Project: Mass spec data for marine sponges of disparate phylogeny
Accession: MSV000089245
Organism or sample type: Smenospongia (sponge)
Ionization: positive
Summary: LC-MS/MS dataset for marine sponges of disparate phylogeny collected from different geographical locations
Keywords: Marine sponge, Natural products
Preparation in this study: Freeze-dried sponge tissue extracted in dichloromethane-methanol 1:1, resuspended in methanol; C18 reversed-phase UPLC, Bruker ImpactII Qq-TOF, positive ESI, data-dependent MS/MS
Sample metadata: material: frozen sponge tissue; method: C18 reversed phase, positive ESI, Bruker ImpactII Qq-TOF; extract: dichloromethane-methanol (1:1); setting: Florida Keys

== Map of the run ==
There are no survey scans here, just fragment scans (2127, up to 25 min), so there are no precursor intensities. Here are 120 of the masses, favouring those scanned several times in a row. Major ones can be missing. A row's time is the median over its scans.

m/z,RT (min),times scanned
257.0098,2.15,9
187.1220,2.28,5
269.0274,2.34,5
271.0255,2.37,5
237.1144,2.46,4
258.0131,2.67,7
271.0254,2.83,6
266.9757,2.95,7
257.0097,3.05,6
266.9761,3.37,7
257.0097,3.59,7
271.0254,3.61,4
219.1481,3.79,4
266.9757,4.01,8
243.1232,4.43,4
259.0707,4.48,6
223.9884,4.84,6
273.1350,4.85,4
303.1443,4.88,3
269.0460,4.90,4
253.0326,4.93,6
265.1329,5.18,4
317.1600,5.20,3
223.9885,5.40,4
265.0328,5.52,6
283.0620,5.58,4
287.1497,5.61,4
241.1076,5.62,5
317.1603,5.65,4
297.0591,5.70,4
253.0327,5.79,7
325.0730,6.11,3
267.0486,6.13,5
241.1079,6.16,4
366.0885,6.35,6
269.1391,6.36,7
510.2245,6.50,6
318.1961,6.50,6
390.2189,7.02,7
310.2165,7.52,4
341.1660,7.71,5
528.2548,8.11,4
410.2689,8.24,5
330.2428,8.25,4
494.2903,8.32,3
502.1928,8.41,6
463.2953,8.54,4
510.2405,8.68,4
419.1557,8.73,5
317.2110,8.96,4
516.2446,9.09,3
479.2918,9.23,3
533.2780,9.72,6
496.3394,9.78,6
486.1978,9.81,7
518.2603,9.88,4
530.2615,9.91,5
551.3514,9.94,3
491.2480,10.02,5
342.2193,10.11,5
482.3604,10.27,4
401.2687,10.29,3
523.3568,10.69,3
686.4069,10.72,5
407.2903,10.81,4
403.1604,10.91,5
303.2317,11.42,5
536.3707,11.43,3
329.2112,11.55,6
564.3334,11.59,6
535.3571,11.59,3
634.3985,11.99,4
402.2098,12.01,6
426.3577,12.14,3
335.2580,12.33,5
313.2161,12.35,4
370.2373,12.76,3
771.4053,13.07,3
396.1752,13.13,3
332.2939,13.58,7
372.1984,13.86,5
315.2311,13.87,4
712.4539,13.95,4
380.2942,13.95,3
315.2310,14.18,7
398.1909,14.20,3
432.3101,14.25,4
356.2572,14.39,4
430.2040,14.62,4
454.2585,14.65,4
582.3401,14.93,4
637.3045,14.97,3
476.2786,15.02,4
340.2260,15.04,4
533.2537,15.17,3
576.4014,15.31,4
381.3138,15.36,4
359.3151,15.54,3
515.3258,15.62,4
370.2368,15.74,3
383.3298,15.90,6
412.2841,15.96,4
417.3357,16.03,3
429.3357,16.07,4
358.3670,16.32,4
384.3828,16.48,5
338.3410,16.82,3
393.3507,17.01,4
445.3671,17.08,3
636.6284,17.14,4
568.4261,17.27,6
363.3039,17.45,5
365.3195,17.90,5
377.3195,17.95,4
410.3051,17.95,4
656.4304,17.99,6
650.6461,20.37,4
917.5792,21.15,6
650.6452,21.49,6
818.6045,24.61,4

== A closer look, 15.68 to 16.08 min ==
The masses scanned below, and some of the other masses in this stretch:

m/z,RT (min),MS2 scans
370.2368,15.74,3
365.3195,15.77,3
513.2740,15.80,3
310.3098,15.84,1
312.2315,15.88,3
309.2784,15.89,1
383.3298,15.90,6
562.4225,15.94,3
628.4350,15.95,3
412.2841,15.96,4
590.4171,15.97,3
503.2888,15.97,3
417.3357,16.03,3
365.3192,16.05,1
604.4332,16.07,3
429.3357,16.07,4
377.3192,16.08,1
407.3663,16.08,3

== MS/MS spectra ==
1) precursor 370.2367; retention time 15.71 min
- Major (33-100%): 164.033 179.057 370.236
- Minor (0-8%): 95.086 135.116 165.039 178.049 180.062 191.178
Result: C23H32NO3+; most likely C23H31NO3 as [M+H]+. No structure assigned. Estimated probability 0.95.

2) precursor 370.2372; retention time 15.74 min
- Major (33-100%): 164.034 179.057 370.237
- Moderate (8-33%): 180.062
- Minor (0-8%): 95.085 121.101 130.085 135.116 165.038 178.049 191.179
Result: Assigned product ions: 178.049 C9H8NO3+, 164.034 C8H6NO3+, 130.085 C6H12NO2+. C23H32NO3+; most likely C23H31NO3 as [M+H]+. No structure assigned. Estimated probability 0.95.

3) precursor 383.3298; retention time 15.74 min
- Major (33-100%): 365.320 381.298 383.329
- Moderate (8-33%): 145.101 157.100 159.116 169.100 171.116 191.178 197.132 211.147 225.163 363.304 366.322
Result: Assigned product ions: 365.320 C27H41+, 225.163 C17H21+, 211.147 C16H19+, 197.132 C15H17+, 159.116 C12H15+, 157.100 C12H13+. Ion formula C27H43O+; adduct and structure open. Estimated probability 0.99.
Ranked candidates: CC(C)CCCC(C)C1CCC2C3=CC=C4CC(O)CCC4(C)C3=CCC21C as [M+H]+: 21% | Cholesta-5,7-diene-1,3-diol, CC(C)CCCC(C)C1CCC2C3=CC=C4CC(O)CC(O)C4(C)C3CCC21C as [M+H-H2O]+: 6% | cholesta-5,7-dien-3beta,4beta-diol, CC(C)CCCC(C)C1CCC2C3=CC=C4C(O)C(O)CCC4(C)C3CCC21C as [M+H-H2O]+: 3% | something else: 70%

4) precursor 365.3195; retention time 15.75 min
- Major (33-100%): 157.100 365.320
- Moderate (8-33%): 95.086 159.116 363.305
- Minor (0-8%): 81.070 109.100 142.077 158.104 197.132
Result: Ion formula probably C27H41+. Estimated probability 0.82.

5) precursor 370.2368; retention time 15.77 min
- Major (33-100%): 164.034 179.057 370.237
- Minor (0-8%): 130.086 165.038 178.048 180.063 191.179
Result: Assigned ions: 178.048 C9H8NO3+, 164.034 C8H6NO3+, 130.086 C6H12NO2+. C23H32NO3+; most likely C23H31NO3 as [M+H]+. No structure assigned. Estimated probability 0.95. Class: Benzoxazoles.

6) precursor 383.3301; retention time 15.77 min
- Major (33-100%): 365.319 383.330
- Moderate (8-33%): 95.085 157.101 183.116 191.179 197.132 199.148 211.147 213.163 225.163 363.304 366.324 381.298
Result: Ion formula C27H43O+; adduct and structure open. Estimated probability 0.99.
Ranked candidates: CC(C)CCCC(C)C1CCC2C3=CC=C4CC(O)C=CC4(C)C3CCC21C as [M+H]+: 13% | Cholesta-5,7-diene-1,3-diol, CC(C)CCCC(C)C1CCC2C3=CC=C4CC(O)CC(O)C4(C)C3CCC21C as [M+H-H2O]+: 5% | something else: 82%

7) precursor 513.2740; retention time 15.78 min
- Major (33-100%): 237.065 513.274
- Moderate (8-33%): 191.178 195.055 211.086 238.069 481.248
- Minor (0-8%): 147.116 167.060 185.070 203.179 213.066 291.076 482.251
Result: Mass differences fit CH4O to 481.248. No confident formula. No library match.

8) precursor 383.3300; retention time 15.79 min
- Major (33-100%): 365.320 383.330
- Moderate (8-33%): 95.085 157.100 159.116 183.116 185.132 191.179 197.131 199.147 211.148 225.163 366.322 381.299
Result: Ion formula C27H43O+; adduct and structure open. Estimated probability 1.00. Class: Steroids and steroid derivatives.

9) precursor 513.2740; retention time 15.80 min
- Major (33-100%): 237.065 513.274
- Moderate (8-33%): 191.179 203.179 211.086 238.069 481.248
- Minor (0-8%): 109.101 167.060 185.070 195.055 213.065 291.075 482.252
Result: Mass differences fit CH4O to 481.248. Low-mass fragments fit 109.101 C8H13+. Tentative formulas, best first: C32H37N2O4+, score 0.72; C24H41N4O6S+, score 0.17. Top candidate: [M+H]+ of C32H36N2O4. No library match.

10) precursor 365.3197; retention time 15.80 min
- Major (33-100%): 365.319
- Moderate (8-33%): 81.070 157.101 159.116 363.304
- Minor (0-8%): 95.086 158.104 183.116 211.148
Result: Assigned ions: 157.101 C12H13+, 81.070 C6H9+. Ion formula C27H41+; adduct and structure open. Estimated probability 0.93.

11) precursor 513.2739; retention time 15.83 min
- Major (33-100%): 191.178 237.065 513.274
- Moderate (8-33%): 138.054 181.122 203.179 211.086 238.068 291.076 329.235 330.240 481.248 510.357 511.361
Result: Mass differences fit CH4O to 481.248. No confident formula. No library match.

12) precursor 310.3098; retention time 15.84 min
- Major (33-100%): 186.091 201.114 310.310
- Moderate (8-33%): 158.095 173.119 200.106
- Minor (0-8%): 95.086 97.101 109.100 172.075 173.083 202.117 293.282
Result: Ion formula probably C20H40NO+. This scan alone may not settle the call. Much of the strong signal is not assigned to this ion.

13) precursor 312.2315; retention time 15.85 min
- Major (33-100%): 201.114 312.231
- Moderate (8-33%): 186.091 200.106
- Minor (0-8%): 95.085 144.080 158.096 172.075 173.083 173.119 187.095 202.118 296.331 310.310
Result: C21H30NO+; most likely C21H29NO as [M+H]+. No structure assigned. Estimated probability 0.90.
Ranked candidates for C21H29NO [M+H]+: Seco-pseudopteroxazole, CC(C)=CCCC(C)C1CCC(C)c2c1cc(C)c1ncoc21: 10% | something else: 90%

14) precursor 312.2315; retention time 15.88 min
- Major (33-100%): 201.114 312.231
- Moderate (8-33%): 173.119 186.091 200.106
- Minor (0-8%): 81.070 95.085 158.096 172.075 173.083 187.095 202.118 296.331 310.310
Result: Peaks explained: 200.106 C13H14NO+, 186.091 C12H12NO+. C21H30NO+; most likely C21H29NO as [M+H]+. No structure assigned. Estimated probability 0.90.
Ranked candidates for C21H29NO [M+H]+: Seco-pseudopteroxazole, CC(C)=CCCC(C)C1CCC(C)c2c1cc(C)c1ncoc21: 10% | something else: 90%

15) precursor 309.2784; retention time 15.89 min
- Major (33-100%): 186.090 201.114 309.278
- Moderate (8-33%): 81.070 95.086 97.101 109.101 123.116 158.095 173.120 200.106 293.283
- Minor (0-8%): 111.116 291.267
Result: Ion formula probably C20H37O2+. Much of the strong signal is not assigned to this ion.

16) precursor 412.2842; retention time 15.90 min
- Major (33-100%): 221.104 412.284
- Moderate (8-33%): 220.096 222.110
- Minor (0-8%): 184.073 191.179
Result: Ion formula probably C26H38NO3+. Estimated probability 0.60.
Ranked candidates for C26H37NO3 [M+H]+: C=C1CCCC2C1(C)CCC(C)C2(C)CC1=C(O)C(N2CCCCC2)=CC(=O)C1=O (in silico): 14% | something else: 86%

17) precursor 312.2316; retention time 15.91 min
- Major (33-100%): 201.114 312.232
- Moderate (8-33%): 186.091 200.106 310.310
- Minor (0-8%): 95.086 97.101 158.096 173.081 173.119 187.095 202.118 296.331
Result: C21H30NO+; most likely C21H29NO as [M+H]+. No structure assigned. Estimated probability 0.90.
Ranked candidates for C21H29NO [M+H]+: Seco-pseudopteroxazole, CC(C)=CCCC(C)C1CCC(C)c2c1cc(C)c1ncoc21: 10% | something else: 90%

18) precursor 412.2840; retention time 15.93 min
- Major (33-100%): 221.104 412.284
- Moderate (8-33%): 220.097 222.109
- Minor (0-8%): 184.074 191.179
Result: Ion formula probably C26H38NO3+. Estimated probability 0.60.
Ranked candidates for C26H37NO3 [M+H]+: C=C1CCCC2C1(C)CCC(C)C2(C)CC1=C(O)C(N2CCCCC2)=CC(=O)C1=O (in silico): 14% | something else: 86%

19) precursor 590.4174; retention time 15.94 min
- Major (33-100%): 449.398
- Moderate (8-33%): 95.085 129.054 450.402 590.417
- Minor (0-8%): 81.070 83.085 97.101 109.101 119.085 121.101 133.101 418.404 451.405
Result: Ion formula C31H61NO7P+; adduct and structure open. Estimated probability 0.95.

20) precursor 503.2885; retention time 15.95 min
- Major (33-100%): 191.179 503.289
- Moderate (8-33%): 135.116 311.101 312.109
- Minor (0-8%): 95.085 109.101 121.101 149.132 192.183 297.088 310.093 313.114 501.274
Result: Low-mass fragments fit 149.132 C11H17+, 121.101 C9H13+, 95.085 C7H11+. Tentative formulas, best first: C23H43N4O6S+, score 0.09. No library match.

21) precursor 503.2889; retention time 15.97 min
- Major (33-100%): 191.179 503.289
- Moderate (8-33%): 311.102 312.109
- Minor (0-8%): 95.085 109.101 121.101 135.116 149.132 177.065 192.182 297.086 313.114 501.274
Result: Low-mass fragments fit 149.132 C11H17+, 135.116 C10H15+, 121.101 C9H13+, 109.101 C8H13+, 95.085 C7H11+. No confident formula. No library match.

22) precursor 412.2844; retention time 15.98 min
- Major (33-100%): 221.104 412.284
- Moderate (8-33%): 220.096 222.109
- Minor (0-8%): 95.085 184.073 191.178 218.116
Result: Ion formula probably C26H38NO3+. Estimated probability 0.60.
Ranked candidates for C26H37NO3 [M+H]+: C=C1CCCC2C1(C)CCC(C)C2(C)CC1=C(O)C(N2CCCCC2)=CC(=O)C1=O (in silico): 14% | something else: 86%

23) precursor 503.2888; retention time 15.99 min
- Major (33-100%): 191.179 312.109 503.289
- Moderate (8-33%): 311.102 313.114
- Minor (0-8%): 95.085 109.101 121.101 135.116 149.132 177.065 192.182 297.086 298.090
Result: Low-mass fragments fit 149.132 C11H17+, 135.116 C10H15+, 109.101 C8H13+, 95.085 C7H11+. No confident formula. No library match.

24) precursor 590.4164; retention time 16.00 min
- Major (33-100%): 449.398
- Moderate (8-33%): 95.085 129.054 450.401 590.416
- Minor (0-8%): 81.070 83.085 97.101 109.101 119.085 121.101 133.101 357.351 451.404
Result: Ion formula C31H61NO7P+; adduct and structure open. Estimated probability 0.95. Class: Glycerophospholipids.

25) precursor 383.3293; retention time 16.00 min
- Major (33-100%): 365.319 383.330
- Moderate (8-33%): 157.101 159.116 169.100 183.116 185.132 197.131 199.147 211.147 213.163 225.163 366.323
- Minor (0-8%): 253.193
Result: Fragment formulas: 365.319 C27H41+, 225.163 C17H21+, 213.163 C16H21+, 211.147 C16H19+, 197.131 C15H17+, 157.101 C12H13+. Ion formula C27H43O+; adduct and structure open. Estimated probability 1.00. Class: Steroids and steroid derivatives.
Ranked candidates: CC(C)CCCC(C)C1CC=C2C3=C(CCC21C)C1(C)CCC(O)CC1=CC3 as [M+H]+: 8% | CC(C)CCCC(C)C1CCC2C3C(O)C=C4CC(O)CCC4(C)C3CC(O)C12C as [M+H-2H2O]+: 6% | something else: 86%

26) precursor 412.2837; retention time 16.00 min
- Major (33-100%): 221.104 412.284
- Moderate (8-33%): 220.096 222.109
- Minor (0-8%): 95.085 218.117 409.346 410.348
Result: Peaks explained: 220.096 C12H14NO3+, 95.085 C7H11+. Ion formula probably C26H38NO3+. Estimated probability 0.60.
Ranked candidates for C26H37NO3 [M+H]+: C=C1CCCC2C1(C)CCC(C)C2(C)CC1=C(O)C(N2CCCCC2)=CC(=O)C1=O (in silico): 14% | something else: 86%

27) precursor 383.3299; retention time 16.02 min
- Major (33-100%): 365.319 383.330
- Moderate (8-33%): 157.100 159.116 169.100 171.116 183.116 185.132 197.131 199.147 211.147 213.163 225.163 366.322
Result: Fragment formulas: 365.319 C27H41+, 211.147 C16H19+, 197.131 C15H17+, 157.100 C12H13+. Ion formula C27H43O+; adduct and structure open. Estimated probability 1.00.
Ranked candidates: CC(C)CCCC(C)C1CC=C2C3=C(CCC21C)C1(C)CCC(O)CC1=CC3 as [M+H]+: 8% | CC(C)CCCC(C)C1CCC2C3C(O)C=C4CC(O)CCC4(C)C3CC(O)C12C as [M+H-2H2O]+: 6% | something else: 86%

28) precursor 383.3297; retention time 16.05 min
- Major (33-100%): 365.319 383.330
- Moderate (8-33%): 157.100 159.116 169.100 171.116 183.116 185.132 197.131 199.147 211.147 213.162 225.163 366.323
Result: Assigned product ions: 365.319 C27H41+, 211.147 C16H19+, 197.131 C15H17+, 157.100 C12H13+. Ion formula C27H43O+; adduct and structure open. Estimated probability 1.00.
Ranked candidates: CC(C)CCCC(C)C1CC=C2C3=C(CCC21C)C1(C)CCC(O)CC1=CC3 as [M+H]+: 8% | CC(C)CCCC(C)C1CCC2C3C(O)C=C4CC(O)CCC4(C)C3CC(O)C12C as [M+H-2H2O]+: 6% | something else: 86%

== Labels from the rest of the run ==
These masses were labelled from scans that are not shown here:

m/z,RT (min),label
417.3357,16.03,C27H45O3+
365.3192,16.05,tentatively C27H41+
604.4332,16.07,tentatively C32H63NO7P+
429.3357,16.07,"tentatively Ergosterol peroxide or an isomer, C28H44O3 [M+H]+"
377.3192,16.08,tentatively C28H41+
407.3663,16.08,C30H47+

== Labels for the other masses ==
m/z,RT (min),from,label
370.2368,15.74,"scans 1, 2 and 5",probably C23H31NO3 [M+H]+
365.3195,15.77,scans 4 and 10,tentatively C27H41+
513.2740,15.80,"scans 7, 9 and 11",not assigned
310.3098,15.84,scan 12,tentatively C20H40NO+ (the spectrum may be mixed)
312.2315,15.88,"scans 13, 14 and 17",probably C21H29NO [M+H]+
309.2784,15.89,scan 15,tentatively C20H37O2+ (the spectrum may be mixed)
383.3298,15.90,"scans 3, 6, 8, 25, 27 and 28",C27H43O+
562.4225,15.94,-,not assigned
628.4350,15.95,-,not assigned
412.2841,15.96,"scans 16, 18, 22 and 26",tentatively C26H38NO3+
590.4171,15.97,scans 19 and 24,C31H61NO7P+
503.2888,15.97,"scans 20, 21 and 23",not assigned